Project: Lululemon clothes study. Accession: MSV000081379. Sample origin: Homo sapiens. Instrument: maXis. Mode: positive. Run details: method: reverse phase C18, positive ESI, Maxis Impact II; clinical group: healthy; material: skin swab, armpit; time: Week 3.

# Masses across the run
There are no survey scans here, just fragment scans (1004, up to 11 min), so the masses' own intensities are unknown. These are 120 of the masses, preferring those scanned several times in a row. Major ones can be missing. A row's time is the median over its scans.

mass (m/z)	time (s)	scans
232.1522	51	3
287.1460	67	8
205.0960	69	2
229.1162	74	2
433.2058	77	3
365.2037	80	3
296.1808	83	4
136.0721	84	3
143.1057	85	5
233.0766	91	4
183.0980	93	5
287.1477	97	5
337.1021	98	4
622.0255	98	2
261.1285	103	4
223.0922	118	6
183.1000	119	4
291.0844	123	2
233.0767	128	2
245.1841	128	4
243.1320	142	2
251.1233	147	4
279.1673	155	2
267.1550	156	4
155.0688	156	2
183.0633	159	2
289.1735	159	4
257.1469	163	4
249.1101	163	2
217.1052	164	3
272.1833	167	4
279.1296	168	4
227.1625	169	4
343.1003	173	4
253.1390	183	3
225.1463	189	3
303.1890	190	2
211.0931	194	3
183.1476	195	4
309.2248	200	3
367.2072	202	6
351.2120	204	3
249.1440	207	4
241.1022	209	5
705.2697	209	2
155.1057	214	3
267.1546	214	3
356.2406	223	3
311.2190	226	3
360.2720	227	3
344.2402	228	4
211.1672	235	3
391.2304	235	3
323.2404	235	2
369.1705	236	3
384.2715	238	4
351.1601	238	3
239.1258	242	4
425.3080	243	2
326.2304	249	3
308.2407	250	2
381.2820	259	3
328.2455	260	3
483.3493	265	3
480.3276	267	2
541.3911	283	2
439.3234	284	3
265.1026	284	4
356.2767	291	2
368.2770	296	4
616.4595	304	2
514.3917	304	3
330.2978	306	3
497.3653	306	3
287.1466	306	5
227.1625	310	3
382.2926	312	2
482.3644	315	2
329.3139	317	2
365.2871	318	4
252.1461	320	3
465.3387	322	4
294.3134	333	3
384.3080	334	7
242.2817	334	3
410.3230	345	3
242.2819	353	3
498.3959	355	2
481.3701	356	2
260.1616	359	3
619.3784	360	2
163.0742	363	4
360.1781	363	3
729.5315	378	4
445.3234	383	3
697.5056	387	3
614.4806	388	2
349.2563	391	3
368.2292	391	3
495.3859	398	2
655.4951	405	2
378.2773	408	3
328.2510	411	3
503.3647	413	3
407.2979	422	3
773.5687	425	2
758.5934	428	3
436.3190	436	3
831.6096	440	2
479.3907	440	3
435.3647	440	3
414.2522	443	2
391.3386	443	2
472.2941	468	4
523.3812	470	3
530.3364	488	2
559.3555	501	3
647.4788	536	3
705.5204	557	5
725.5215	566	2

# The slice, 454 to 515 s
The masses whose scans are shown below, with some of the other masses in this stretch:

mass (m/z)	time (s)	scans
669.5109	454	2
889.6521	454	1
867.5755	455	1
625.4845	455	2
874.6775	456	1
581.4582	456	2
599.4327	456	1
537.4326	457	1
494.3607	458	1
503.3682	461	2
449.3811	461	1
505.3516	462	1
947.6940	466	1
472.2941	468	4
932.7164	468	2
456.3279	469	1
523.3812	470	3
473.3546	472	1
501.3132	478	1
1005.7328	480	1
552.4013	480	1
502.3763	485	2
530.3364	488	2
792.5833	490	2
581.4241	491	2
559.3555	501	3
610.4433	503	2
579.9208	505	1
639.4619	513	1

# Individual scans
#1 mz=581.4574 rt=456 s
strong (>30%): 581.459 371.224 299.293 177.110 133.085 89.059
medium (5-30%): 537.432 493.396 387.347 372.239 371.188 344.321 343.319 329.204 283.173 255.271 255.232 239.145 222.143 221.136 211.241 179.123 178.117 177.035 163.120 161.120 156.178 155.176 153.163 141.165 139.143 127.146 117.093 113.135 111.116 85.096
C31H65O9+; most likely C31H64O9 as [M+H]+. No structure assigned.
Ranked candidates for C31H64O9 [M+H]+: CCCCCCCCCCCCCCCOCCOCCOCCOCCOCCOCCOCCOCCO 0.28; not listed 0.72
Fragment ions: 111.116: C8H15+; 117.093: C6H13O2+; 141.165: C10H21+; 153.163: C11H21+; 211.241: C15H31+; 239.145: C17H19O+; 255.232: C16H31O2+; 255.271: C17H35O+; 299.293: C19H39O2+; 343.319: C21H43O3+; 371.224: C16H35O9+; 387.347: C23H47O4+; 537.432: C29H61O8+; 581.459: C31H65O9+ precursor

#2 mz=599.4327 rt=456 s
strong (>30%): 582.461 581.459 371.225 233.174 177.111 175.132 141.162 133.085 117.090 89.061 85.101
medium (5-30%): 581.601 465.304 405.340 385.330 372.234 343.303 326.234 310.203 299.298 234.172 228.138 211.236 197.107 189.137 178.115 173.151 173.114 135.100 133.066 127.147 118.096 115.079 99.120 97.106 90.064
Best ion formula, uncertain: C30H63O11+. This scan alone may not settle the call.

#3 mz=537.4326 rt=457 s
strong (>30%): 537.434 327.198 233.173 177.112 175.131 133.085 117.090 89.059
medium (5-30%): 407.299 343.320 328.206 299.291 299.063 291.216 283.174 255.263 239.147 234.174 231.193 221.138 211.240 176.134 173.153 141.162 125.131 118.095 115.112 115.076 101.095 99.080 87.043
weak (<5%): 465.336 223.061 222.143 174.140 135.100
C29H61O8+; most likely C29H60O8 as [M+H]+. No structure assigned.
Ranked candidates for C29H60O8 [M+H]+: CCCCCCCCCCCCCCCOCCOCCOCCOCCOCCOCCOCCO 0.26; CC(C)CCCC(C)CCCC(C)CCOCCOCCOCCOCCOCCOCCOCCO 0.04; not listed 0.70
Fragment ions: 87.043: C4H7O2+; 99.080: C6H11O+; 101.095: C6H13O+; 115.076: C6H11O2+; 115.112: C7H15O+; 117.090: C6H13O2+; 125.131: C9H17+; 141.162: C10H21+; 173.153: C10H21O2+; 175.131: C9H19O3+; 231.193: C13H27O3+; 233.173: C12H25O4+; 239.147: C10H23O6+; 283.174: C12H27O7+; 291.216: C15H31O5+; 327.198: C14H31O8+; 343.320: C21H43O3+; 407.299: C21H43O7+; 537.434: C29H61O8+ precursor

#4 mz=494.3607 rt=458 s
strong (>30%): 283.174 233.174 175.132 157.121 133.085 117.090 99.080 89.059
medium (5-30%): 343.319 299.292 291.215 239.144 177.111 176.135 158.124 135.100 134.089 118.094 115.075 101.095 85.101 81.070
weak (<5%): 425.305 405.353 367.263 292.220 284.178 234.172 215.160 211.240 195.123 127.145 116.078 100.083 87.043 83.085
Low-mass fragments fit 89.059 C4H9O2+, 85.101 C6H13+. Commonly read as 89.059 (polyethylene glycol unit), though other structures fit.

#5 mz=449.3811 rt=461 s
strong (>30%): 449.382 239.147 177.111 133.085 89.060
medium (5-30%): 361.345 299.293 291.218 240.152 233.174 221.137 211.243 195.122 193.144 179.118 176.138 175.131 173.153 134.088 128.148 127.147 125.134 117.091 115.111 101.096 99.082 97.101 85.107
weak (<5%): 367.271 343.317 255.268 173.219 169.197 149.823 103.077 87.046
Tentatively CCCCCCCCCCCCCCCOCCOCCOCCOCCOCCO or a related isomer (C25H52O6, [M+H]+).
Fragment ions: 87.046: C4H7O2+; 97.101: C7H13+; 99.082: C6H11O+; 101.096: C6H13O+; 103.077: C5H11O2+; 115.111: C7H15O+; 117.091: C6H13O2+; 125.134: C9H17+; 127.147: C9H19+; 169.197: C12H25+; 173.153: C10H21O2+; 193.144: C9H21O4+; 195.122: C8H19O5+; 211.243: C15H31+; 233.174: C12H25O4+; 239.147: C10H23O6+; 255.268: C17H35O+; 291.218: C15H31O5+; 299.293: C19H39O2+; 449.382: C25H53O6+ precursor

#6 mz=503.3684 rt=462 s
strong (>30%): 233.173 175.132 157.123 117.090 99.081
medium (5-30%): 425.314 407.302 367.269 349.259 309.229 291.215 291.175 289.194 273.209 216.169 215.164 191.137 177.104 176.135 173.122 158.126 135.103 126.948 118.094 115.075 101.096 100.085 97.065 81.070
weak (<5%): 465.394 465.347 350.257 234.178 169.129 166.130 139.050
Tentative formulas, best first: C26H51N2O7+, score 0.22.

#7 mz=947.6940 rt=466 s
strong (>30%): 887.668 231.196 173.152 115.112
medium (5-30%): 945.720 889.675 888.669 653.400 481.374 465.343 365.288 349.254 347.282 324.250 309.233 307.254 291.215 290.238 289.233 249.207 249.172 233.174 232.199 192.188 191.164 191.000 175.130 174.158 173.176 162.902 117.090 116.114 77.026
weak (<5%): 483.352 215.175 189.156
Mass differences fit C2H4O2 to 887.668. Low-mass fragments fit 173.176 C8H21N4+.

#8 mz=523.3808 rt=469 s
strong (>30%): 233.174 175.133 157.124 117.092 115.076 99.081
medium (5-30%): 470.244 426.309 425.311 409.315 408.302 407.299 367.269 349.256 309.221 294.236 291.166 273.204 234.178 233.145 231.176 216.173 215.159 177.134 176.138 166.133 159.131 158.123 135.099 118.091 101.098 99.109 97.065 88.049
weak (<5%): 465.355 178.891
C27H55O9+; most likely C27H54O9 as [M+H]+. No structure assigned.
Fragment ions: 97.065: C6H9O+; 99.081: C6H11O+; 101.098: C6H13O+; 115.076: C6H11O2+; 117.092: C6H13O2+; 157.124: C9H17O2+; 175.133: C9H19O3+; 231.176: C16H23O+; 233.174: C12H25O4+; 273.204: C15H29O4+; 349.256: C18H37O6+; 367.269: C18H39O7+; 407.299: C21H43O7+; 409.315: C21H45O7+; 425.311: C21H45O8+

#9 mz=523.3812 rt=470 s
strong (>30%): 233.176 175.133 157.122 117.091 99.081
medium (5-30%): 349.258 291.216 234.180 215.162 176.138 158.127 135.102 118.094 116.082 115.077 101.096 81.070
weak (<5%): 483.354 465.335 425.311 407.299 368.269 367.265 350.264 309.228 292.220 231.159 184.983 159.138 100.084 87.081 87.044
C27H55O9+; most likely C27H54O9 as [M+H]+. No structure assigned.
Fragment ions: 81.070: C6H9+; 87.081: C5H11O+; 99.081: C6H11O+; 101.096: C6H13O+; 115.077: C6H11O2+; 117.091: C6H13O2+; 135.102: C6H15O3+; 157.122: C9H17O2+; 175.133: C9H19O3+; 215.162: C12H23O3+; 231.159: C12H23O4+; 233.176: C12H25O4+; 291.216: C15H31O5+; 349.258: C18H37O6+; 407.299: C21H43O7+

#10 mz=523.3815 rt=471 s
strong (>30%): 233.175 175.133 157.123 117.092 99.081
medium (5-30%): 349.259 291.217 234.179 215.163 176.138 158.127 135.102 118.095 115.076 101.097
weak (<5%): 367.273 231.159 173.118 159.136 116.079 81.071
C27H55O9+; most likely C27H54O9 as [M+H]+. No structure assigned.
Fragment ions: 81.071: C6H9+; 99.081: C6H11O+; 101.097: C6H13O+; 115.076: C6H11O2+; 117.092: C6H13O2+; 135.102: C6H15O3+; 157.123: C9H17O2+; 175.133: C9H19O3+; 215.163: C12H23O3+; 233.175: C12H25O4+; 291.217: C15H31O5+; 349.259: C18H37O6+

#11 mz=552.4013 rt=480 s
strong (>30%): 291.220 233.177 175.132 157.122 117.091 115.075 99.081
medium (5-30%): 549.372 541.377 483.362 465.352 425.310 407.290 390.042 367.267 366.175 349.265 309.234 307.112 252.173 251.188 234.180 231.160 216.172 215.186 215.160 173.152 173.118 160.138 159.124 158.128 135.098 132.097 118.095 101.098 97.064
Tentative formulas, best first: C30H54N3O6+, score 0.13.

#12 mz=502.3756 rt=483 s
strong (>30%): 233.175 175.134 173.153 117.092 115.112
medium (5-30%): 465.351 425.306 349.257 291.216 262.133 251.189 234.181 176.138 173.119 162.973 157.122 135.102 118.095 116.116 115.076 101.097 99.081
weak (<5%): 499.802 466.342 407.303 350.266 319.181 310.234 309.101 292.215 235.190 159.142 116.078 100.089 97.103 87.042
Tentative formulas, best first: C27H52NO7+, score 0.37.

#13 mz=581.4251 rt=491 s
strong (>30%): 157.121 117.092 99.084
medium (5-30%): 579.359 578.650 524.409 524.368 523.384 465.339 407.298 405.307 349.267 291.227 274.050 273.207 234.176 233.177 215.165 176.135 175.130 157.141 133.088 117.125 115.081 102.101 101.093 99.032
Best ion formula, uncertain: C30H61O10+.
Ranked candidates: PPG (10), CC(O)COC(C)COC(C)COC(C)COC(C)COC(C)COC(C)COC(C)COC(C)COC(C)CO as [M+H-H2O]+ 0.14; CCC(C)(C)C(=O)OC(C)COC(C)COC(C)COC(C)COC(C)COC(C)COC(C)COC(C)CO as [M+H]+ 0.04; not listed 0.82
Fragment ions: 117.092: C6H13O2+; 133.088: C6H13O3+; 157.121: C9H17O2+; 215.165: C12H23O3+; 233.177: C12H25O4+; 273.207: C15H29O4+; 407.298: C21H43O7+; 465.339: C24H49O8+; 523.384: C27H55O9+

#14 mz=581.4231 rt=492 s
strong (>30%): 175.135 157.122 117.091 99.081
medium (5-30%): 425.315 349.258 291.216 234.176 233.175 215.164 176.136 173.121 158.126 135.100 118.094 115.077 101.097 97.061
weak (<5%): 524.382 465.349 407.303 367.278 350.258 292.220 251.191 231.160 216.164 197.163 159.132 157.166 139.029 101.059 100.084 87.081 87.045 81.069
C30H61O10+; most likely C30H60O10 as [M+H]+. No structure assigned.
Ranked candidates: PPG (10), CC(O)COC(C)COC(C)COC(C)COC(C)COC(C)COC(C)COC(C)COC(C)COC(C)CO as [M+H-H2O]+ 0.08; 1,5,9,13,17,21,25,29,33,37-decaoxacyclotetracontane, C1COCCCOCCCOCCCOCCCOCCCOCCCOCCCOCCCOCCCOC1 as [M+H]+ 0.03; not listed 0.89
Fragment ions: 81.069: C6H9+; 87.045: C4H7O2+; 99.081: C6H11O+; 101.097: C6H13O+; 115.077: C6H11O2+; 117.091: C6H13O2+; 135.100: C6H15O3+; 157.122: C9H17O2+; 175.135: C9H19O3+; 215.164: C12H23O3+; 233.175: C12H25O4+; 291.216: C15H31O5+; 349.258: C18H37O6+; 407.303: C21H43O7+; 425.315: C21H45O8+

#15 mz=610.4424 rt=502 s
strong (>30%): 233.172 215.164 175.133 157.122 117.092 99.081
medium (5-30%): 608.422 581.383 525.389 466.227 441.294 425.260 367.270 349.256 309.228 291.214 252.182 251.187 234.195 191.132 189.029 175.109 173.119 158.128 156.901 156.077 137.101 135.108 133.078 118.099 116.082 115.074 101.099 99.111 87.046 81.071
Low-mass fragments fit 118.099 C4H12N3O+, 87.046 C4H7O2+, 81.071 C6H9+. Tentative formulas, best first: C33H60N3O7+, score 0.24.

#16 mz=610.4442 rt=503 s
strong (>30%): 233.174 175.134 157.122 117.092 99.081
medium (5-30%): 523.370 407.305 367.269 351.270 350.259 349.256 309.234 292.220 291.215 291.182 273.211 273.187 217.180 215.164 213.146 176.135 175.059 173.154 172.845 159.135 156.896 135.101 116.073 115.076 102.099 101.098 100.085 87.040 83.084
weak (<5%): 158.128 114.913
Tentative formulas, best first: C31H65NO8P+, score 0.58. Top candidate: [M+H]+ of C31H64NO8P. Under C31H65NO8P+: fragments: 523.370 C27H56O7P+, 351.270 C18H40O4P+, 291.215 C15H31O5+, 273.187 C18H25O2+, 233.174 C12H25O4+, 217.180 C12H25O3+, 215.164 C12H23O3+, 175.134 C9H19O3+, 175.059 C7H11O5+, 173.154 C10H21O2+, 157.122 C9H17O2+, 135.101 C6H15O3+, 117.092 C6H13O2+, 115.076 C6H11O2+, 99.081 C6H11O+, 83.084 C6H11+.

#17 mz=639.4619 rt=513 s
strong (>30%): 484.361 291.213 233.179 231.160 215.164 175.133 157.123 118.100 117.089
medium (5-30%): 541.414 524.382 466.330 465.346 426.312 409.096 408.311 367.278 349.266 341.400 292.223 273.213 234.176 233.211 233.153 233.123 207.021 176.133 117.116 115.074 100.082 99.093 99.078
Best ion formula, uncertain: C33H67O11+. This scan alone may not settle the call.

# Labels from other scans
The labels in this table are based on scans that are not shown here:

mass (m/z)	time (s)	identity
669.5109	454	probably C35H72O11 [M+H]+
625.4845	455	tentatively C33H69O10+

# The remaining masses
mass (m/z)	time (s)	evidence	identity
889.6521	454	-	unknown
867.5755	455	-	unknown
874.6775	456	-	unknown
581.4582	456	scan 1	probably C31H64O9 [M+H]+
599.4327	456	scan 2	tentatively C30H63O11+
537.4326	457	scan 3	probably C29H60O8 [M+H]+
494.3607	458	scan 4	unknown
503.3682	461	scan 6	unknown
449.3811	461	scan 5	tentatively CCCCCCCCCCCCCCCOCCOCCOCCOCCOCCO or an isomer, C25H52O6 [M+H]+, usually a lab contaminant
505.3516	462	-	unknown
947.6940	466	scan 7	unknown
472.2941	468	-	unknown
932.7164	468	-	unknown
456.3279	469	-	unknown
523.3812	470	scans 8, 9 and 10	probably C27H54O9 [M+H]+
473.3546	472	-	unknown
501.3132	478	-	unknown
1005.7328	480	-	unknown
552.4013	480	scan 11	unknown
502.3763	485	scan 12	unknown
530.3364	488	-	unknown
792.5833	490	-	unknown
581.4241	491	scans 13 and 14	probably C30H60O10 [M+H]+
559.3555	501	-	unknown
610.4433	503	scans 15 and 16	unknown
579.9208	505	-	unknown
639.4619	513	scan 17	tentatively C33H67O11+